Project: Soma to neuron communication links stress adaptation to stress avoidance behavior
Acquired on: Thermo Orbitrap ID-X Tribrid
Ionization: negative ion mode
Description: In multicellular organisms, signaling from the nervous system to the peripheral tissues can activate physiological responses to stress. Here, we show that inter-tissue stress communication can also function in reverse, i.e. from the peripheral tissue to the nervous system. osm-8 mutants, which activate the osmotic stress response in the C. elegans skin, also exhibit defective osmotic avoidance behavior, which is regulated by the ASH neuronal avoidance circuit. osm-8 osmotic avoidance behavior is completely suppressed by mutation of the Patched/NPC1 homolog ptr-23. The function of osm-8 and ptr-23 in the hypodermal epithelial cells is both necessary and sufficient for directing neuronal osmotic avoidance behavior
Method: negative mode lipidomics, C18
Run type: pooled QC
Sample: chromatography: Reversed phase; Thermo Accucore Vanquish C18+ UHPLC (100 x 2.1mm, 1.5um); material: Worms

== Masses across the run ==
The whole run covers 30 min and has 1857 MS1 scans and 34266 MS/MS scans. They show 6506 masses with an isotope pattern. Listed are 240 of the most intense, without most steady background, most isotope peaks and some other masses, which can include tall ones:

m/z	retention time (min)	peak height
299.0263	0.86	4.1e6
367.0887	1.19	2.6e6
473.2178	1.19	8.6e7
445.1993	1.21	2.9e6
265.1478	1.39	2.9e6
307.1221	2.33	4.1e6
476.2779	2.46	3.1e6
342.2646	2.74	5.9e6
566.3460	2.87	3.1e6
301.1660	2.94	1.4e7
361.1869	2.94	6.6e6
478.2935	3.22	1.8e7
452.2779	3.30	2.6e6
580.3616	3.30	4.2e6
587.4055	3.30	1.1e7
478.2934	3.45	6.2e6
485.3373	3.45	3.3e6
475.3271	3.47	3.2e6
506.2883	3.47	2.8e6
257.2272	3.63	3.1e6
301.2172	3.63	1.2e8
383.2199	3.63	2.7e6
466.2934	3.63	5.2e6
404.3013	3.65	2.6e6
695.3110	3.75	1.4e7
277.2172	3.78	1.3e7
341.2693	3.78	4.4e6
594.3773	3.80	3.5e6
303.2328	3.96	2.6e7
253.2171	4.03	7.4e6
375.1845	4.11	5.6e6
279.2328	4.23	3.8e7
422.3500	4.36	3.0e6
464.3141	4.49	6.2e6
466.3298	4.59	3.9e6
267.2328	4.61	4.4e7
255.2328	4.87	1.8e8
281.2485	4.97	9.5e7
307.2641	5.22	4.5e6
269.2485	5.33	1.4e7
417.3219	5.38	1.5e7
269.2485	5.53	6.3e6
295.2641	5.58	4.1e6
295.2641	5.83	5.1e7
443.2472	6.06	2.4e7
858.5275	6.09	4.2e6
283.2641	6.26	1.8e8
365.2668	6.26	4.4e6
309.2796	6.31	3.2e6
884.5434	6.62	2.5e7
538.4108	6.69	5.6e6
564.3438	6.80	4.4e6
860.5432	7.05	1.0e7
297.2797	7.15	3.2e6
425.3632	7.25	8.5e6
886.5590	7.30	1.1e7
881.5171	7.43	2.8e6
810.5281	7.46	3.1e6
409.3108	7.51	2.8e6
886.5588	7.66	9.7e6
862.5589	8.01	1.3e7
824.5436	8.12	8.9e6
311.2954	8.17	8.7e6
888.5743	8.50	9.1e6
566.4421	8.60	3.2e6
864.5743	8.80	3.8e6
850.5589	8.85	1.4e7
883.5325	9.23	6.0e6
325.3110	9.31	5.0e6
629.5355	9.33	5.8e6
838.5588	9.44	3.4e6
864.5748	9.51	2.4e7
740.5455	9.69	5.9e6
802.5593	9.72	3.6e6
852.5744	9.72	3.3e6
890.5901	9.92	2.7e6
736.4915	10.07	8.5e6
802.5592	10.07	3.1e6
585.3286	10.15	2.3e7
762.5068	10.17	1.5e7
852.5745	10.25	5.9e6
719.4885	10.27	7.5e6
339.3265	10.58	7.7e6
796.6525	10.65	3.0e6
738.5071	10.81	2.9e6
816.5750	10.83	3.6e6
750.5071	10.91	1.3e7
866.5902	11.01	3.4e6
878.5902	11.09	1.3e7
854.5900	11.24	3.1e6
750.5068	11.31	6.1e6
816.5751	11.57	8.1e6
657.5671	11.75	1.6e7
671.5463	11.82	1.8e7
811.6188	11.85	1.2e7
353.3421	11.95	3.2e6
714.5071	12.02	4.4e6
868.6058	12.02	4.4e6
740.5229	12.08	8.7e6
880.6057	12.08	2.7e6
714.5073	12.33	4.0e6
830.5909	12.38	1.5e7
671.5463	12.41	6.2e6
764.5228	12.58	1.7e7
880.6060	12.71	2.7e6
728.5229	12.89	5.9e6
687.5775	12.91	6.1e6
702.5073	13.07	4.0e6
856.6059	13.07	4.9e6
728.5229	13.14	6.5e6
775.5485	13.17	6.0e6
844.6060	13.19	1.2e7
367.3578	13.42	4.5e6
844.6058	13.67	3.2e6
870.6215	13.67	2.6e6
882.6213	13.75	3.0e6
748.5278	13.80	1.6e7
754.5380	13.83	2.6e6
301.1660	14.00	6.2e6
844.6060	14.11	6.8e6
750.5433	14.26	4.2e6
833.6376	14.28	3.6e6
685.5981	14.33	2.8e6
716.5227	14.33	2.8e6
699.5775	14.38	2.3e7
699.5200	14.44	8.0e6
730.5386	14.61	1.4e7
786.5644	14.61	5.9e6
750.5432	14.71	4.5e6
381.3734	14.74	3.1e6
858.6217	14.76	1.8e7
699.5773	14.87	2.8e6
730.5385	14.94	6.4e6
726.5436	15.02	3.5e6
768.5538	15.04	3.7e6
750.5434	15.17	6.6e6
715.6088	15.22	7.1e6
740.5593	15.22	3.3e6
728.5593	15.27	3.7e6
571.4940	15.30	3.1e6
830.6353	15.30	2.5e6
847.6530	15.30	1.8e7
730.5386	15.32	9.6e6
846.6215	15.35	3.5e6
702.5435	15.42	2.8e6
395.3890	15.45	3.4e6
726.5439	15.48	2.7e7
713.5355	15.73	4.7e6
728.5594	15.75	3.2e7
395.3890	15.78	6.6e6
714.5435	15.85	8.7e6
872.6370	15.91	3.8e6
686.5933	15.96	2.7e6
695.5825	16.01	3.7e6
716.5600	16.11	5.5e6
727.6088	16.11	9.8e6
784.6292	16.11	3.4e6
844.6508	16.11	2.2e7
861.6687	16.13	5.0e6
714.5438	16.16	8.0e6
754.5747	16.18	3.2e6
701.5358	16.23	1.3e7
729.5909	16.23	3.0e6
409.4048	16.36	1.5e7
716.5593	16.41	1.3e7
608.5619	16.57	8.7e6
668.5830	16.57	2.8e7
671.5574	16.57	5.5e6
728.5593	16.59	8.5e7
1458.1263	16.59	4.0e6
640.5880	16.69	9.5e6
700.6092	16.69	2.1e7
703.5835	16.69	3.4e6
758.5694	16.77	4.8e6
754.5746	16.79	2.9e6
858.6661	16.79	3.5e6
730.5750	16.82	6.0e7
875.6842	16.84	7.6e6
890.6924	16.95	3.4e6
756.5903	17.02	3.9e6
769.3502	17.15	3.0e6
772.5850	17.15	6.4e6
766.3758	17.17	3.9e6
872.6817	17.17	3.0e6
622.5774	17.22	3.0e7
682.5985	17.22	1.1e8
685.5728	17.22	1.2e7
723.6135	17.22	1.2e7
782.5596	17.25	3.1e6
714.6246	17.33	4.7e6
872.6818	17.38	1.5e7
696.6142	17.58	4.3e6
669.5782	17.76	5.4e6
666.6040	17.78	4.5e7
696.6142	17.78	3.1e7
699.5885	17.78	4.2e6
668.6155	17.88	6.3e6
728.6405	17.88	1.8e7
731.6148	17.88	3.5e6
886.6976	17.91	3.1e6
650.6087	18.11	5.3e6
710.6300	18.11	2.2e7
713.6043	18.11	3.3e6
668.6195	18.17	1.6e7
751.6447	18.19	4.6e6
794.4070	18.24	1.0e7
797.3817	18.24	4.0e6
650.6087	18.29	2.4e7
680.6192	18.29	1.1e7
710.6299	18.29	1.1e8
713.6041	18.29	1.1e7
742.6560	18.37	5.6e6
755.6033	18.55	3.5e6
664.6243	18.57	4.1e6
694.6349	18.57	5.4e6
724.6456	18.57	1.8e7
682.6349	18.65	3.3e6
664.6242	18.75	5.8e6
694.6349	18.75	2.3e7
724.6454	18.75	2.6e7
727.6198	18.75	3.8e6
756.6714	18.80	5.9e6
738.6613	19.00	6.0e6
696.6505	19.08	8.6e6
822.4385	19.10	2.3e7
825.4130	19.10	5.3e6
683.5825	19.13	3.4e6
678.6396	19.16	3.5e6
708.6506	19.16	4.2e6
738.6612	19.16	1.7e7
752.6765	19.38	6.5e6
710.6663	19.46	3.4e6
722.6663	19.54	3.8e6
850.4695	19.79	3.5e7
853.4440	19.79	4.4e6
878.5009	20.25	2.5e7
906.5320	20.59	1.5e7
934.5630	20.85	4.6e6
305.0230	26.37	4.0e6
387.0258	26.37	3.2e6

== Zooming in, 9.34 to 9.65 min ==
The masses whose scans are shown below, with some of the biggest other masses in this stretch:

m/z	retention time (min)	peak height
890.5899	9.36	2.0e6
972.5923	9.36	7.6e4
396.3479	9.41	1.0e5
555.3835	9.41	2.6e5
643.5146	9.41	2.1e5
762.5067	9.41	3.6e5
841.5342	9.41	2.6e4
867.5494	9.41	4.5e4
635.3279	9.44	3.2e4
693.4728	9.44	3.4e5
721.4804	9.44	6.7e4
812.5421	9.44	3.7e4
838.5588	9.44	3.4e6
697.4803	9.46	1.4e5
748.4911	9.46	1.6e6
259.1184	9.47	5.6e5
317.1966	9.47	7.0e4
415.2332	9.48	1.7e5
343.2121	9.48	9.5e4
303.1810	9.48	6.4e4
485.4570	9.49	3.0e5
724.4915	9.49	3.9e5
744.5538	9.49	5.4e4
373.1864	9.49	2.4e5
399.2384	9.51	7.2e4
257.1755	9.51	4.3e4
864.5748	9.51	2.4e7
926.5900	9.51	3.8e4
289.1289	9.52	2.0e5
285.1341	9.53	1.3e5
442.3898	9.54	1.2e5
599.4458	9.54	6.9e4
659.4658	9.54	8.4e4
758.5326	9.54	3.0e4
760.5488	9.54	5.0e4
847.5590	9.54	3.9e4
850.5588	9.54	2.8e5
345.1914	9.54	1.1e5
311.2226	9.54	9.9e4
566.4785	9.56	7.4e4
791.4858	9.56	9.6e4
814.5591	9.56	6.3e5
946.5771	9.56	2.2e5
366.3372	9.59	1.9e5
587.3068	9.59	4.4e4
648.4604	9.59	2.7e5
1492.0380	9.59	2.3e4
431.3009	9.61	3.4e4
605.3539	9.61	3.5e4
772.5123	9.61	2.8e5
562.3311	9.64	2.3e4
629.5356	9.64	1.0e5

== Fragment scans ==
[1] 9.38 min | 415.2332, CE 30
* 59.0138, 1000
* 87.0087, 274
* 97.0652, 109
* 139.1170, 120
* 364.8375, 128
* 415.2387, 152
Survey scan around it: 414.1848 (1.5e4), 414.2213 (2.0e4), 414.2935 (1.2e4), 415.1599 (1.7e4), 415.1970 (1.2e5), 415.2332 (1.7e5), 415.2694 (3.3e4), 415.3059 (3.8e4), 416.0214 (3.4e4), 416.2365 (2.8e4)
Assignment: The ion is C21H35O8-. Estimated probability 0.93.
Annotated peaks:
  97.0652 C6H9O-
  87.0087 C3H3O3-
  59.0138 C2H3O2-

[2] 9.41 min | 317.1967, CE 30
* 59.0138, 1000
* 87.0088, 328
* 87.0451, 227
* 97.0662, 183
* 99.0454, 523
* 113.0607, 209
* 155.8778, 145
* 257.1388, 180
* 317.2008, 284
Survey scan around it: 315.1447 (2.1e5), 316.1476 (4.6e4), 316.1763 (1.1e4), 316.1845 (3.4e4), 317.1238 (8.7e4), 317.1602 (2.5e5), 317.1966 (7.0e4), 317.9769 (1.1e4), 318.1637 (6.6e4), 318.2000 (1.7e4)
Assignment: The ion is C16H29O6-. Estimated probability 0.98.
Annotated peaks:
  257.1388 C13H21O5-
  113.0607 C6H9O2-
  99.0454 C5H7O2-
  97.0662 C6H9O-
  87.0451 C4H7O2-
  87.0088 C3H3O3-
  59.0138 C2H3O2-

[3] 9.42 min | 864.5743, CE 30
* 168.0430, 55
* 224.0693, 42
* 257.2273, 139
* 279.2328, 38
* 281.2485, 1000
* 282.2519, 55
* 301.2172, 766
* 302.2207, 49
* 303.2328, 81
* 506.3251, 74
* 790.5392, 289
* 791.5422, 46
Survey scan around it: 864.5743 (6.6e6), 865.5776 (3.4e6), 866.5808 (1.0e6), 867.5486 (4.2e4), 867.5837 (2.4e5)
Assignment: [M+CH3COO]- of PC 18:1_20:5, C46H80NO8P (rule-based lipid annotation).
Annotated peaks:
  790.5392 C45H77NO8P-
  506.3251 C25H49NO7P-
  303.2328 C20H31O2-
  301.2172 C20H29O2-
  281.2485 C18H33O2-
  257.2273 C19H29-
  224.0693 C7H15NO5P-
  168.0430 C4H11NO4P-

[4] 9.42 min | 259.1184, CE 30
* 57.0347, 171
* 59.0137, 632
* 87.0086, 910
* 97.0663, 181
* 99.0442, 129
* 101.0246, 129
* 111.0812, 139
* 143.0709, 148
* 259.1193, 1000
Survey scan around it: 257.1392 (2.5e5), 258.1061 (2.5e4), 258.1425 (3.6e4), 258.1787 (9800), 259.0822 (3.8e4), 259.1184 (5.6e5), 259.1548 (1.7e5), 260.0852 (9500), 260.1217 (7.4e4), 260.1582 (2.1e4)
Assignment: The ion is C12H19O6-. Estimated probability 1.00.
Annotated peaks:
  259.1193 precursor
  143.0709 C7H11O3-
  111.0812 C7H11O-
  101.0246 C4H5O3-
  99.0442 C5H7O2-
  97.0663 C6H9O-
  87.0086 C3H3O3-
  59.0137 C2H3O2-
  57.0347 C3H5O-

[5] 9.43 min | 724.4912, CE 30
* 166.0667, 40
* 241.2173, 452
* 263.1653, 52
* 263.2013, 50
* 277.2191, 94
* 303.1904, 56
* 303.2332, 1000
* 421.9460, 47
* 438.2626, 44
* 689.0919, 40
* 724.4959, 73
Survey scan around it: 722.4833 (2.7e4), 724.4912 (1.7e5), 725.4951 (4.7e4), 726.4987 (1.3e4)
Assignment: C40H71NO8P-; most likely C40H72NO8P as [M-H]-. No structure assigned. Estimated probability 0.97. Likely class: Glycerophospholipids.
Annotated peaks:
  724.4959 precursor
  438.2626 C20H41NO7P-
  303.2332 C20H31O2-
  263.2013 C17H27O2-
  263.1653 C16H23O3-
  241.2173 C15H29O2-

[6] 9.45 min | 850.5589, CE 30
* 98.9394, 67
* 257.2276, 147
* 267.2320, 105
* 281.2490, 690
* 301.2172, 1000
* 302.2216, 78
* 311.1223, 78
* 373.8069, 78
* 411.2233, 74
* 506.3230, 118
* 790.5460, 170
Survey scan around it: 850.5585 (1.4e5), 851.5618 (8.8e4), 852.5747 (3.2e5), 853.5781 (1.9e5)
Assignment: C47H81NO10P-; most likely C46H80NO8P as [M+HCOO]-. No structure assigned. Estimated probability 0.98. Likely class: Glycerophospholipids.
Annotated peaks:
  301.2172 C20H29O2-
  281.2490 C18H33O2-
  267.2320 C17H31O2-
  257.2276 C19H29-

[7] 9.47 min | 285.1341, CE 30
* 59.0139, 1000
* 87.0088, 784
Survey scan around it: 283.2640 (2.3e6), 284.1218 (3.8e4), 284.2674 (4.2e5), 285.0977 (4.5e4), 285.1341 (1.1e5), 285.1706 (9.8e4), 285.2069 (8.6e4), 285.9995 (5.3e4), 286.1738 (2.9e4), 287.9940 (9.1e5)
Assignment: The ion is C14H21O6-. Estimated probability 0.98.
Annotated peaks:
  87.0088 C3H3O3-
  59.0139 C2H3O2-

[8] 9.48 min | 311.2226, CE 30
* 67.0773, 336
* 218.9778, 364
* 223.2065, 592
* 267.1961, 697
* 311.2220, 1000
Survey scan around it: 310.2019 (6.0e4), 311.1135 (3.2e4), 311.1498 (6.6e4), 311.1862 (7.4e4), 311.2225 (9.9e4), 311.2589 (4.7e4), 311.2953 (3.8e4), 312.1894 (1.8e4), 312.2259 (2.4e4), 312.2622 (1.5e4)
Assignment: The ion is C18H31O4-. Estimated probability 0.90.
Annotated peaks:
  311.2220 precursor
  267.1961 C16H27O3-
  223.2065 C15H27O-

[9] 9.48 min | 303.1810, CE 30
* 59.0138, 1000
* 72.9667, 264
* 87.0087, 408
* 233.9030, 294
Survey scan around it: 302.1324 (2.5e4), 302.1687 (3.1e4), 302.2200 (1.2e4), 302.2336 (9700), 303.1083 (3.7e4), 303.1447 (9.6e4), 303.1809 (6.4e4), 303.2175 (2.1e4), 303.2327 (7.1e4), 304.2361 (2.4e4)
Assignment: The ion is C15H27O6-. Estimated probability 0.94.
Annotated peaks:
  87.0087 C3H3O3-
  59.0138 C2H3O2-

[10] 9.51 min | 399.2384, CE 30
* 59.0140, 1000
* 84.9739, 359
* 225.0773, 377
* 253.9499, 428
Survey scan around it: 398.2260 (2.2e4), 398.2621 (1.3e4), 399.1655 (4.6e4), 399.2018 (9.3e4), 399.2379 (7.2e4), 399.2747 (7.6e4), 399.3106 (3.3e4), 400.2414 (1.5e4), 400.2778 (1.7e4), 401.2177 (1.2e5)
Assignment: The ion is C21H35O7-. Estimated probability 0.91.
Annotated peaks:
  225.0773 C11H13O5-
  59.0140 C2H3O2-

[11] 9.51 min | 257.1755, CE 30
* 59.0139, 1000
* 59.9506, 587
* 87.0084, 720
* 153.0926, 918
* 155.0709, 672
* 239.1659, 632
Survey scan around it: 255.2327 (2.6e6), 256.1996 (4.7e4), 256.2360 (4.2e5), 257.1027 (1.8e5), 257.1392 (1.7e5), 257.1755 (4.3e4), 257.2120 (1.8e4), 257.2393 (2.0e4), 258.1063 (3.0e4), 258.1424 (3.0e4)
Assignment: The ion is C14H25O4-. Estimated probability 0.97.
Annotated peaks:
  239.1659 C14H23O3-
  155.0709 C8H11O3-
  153.0926 C9H13O2-
  87.0084 C3H3O3-
  59.0139 C2H3O2-

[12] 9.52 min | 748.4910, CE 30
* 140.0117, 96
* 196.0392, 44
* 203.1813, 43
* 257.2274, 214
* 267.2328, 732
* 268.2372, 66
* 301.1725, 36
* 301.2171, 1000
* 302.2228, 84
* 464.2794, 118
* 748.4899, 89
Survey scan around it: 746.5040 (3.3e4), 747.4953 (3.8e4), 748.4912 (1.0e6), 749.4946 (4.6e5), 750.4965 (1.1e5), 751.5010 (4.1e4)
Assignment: Level 3: PE 17:1_20:5 | C42H72NO8P | [M-H]-.
Annotated peaks:
  748.4899 precursor
  464.2794 C22H43NO7P-
  301.2171 C20H29O2-
  267.2328 C17H31O2-
  257.2274 C19H29-
  203.1813 C15H23-
  140.0117 C2H7NO4P-

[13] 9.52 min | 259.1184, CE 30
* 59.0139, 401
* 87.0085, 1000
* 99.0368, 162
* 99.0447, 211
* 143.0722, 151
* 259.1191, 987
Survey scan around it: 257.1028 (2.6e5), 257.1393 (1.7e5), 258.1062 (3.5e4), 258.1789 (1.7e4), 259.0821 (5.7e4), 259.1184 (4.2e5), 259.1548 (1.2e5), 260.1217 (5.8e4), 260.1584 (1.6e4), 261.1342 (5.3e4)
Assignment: The ion is C12H19O6-. Estimated probability 1.00.
Annotated peaks:
  259.1191 precursor
  143.0722 C7H11O3-
  99.0447 C5H7O2-
  87.0085 C3H3O3-
  59.0139 C2H3O2-

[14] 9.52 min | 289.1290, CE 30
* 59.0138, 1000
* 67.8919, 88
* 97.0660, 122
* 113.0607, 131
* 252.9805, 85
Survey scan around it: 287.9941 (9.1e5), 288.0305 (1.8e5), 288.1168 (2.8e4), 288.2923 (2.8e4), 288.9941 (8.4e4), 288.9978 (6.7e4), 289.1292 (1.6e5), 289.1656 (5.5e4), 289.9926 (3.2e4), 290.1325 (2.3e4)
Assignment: The ion is C13H21O7-. Estimated probability 0.97.
Annotated peaks:
  113.0607 C6H9O2-
  97.0660 C6H9O-
  59.0138 C2H3O2-

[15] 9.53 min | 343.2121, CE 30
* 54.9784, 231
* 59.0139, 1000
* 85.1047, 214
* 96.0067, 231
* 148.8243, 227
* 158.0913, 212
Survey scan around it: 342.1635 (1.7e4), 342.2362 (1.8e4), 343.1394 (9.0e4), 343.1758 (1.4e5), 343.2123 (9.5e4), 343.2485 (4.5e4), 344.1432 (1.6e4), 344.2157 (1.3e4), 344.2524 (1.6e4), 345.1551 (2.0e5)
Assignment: Tentative composition C18H31O6-. Estimated probability 0.70. The spectrum may be mixed.
Annotated peaks:
  59.0139 C2H3O2-

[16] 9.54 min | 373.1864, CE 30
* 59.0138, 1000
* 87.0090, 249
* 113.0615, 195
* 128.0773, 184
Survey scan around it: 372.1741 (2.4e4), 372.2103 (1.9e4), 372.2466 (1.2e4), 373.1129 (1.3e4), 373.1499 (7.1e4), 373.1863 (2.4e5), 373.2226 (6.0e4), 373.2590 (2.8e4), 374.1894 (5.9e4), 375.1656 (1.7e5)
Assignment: The ion is C18H29O8-. Estimated probability 0.94.
Annotated peaks:
  113.0615 C6H9O2-
  87.0090 C3H3O3-
  59.0138 C2H3O2-

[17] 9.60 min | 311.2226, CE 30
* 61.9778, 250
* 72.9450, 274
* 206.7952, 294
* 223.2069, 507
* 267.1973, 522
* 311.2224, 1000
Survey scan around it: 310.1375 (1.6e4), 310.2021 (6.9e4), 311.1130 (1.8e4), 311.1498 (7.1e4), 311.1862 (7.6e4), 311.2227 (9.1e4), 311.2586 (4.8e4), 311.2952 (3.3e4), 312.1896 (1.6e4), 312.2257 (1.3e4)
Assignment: The ion is C18H31O4-. Estimated probability 0.91.
Annotated peaks:
  311.2224 precursor
  267.1973 C16H27O3-
  223.2069 C15H27O-

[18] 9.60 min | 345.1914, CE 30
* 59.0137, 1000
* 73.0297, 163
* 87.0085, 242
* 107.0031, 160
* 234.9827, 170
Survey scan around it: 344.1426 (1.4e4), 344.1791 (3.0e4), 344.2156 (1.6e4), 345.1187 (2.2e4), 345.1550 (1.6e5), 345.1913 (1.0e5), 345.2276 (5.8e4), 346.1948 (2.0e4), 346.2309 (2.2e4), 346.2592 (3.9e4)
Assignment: The ion is C17H29O7-. Estimated probability 0.97.
Annotated peaks:
  87.0085 C3H3O3-
  73.0297 C3H5O2-
  59.0137 C2H3O2-

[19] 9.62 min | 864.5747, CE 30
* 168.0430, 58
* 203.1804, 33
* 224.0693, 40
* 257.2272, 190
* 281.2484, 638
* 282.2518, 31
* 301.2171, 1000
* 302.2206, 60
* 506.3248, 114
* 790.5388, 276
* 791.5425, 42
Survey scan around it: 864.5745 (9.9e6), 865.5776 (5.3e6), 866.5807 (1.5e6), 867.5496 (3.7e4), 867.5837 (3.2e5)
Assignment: PC 18:1_20:5, C46H80NO8P, [M+CH3COO]-; phosphatidylcholine by its class-specific fragments. Chain lengths come from the fragments; sn-positions and double-bond positions are open.
Annotated peaks:
  790.5388 C45H77NO8P-
  506.3248 C25H49NO7P-
  301.2171 C20H29O2-
  281.2484 C18H33O2-
  257.2272 C19H29-
  224.0693 C7H15NO5P-
  168.0430 C4H11NO4P-

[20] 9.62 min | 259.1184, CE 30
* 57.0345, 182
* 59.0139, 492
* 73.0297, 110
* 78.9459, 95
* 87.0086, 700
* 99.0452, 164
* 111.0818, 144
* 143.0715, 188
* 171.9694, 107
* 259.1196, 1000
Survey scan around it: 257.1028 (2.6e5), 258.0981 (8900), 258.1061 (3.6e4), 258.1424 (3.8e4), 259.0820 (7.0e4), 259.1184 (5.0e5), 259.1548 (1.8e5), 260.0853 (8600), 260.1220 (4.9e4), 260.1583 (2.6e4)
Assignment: The ion is C12H19O6-. Estimated probability 1.00.
Annotated peaks:
  259.1196 precursor
  143.0715 C7H11O3-
  111.0818 C7H11O-
  99.0452 C5H7O2-
  87.0086 C3H3O3-
  73.0297 C3H5O2-
  59.0139 C2H3O2-
  57.0345 C3H5O-

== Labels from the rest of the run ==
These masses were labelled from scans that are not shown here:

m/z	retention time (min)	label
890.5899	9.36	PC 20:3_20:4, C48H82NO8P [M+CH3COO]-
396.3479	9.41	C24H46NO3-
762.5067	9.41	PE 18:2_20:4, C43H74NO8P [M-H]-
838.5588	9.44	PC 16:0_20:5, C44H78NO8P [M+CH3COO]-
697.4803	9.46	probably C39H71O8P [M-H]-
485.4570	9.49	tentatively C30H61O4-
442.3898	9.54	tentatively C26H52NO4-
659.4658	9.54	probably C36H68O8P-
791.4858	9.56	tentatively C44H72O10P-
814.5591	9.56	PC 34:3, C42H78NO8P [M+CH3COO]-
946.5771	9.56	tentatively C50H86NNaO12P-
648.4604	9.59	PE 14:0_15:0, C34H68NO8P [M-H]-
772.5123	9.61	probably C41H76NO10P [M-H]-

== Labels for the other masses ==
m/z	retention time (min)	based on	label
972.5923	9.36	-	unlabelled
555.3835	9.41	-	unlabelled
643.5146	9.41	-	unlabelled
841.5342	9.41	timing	probably [M+NO3]- of the molecule that gives 838.5588 (PC 16:0_20:5)
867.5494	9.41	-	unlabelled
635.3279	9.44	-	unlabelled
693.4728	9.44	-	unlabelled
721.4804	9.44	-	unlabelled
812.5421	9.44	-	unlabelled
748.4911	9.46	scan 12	PE 17:1_20:5, C42H72NO8P [M-H]-
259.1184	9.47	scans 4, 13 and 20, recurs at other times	C12H19O6- (perhaps background, or a peak's tail)
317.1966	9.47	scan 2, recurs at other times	C16H29O6- (perhaps background, or a peak's tail)
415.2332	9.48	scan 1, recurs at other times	C21H35O8- (perhaps background, or a peak's tail)
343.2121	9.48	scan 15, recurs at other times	tentatively C18H31O6- (the spectrum may be mixed) (perhaps background, or a peak's tail)
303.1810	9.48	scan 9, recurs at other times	C15H27O6- (perhaps background, or a peak's tail)
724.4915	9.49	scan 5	probably C40H72NO8P [M-H]-
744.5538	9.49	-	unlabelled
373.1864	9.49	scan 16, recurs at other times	C18H29O8- (perhaps background, or a peak's tail)
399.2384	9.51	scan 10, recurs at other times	C21H35O7- (perhaps background, or a peak's tail)
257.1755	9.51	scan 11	C14H25O4-
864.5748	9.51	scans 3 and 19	PC 18:1_20:5, C46H80NO8P [M+CH3COO]-
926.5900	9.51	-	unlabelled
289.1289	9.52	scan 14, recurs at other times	C13H21O7- (perhaps background, or a peak's tail)
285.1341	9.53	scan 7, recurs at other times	C14H21O6- (perhaps background, or a peak's tail)
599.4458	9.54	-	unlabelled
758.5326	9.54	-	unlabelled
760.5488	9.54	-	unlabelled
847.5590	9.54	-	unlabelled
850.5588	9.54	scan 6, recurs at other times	probably C46H80NO8P [M+HCOO]- (perhaps background, or a peak's tail)
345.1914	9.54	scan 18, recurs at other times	C17H29O7- (perhaps background, or a peak's tail)
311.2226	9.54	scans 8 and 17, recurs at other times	C18H31O4- (perhaps background, or a peak's tail)
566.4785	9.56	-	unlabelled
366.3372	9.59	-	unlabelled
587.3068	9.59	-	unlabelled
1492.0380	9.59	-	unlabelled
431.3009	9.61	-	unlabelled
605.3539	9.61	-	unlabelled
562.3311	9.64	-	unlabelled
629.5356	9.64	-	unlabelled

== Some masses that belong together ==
- At 9.44 min, 2 masses probably come from one molecule, PC 16:0_20:5 (C44H78NO8P): 838.5588 [M+CH3COO]- and 841.5342 [M+NO3]-.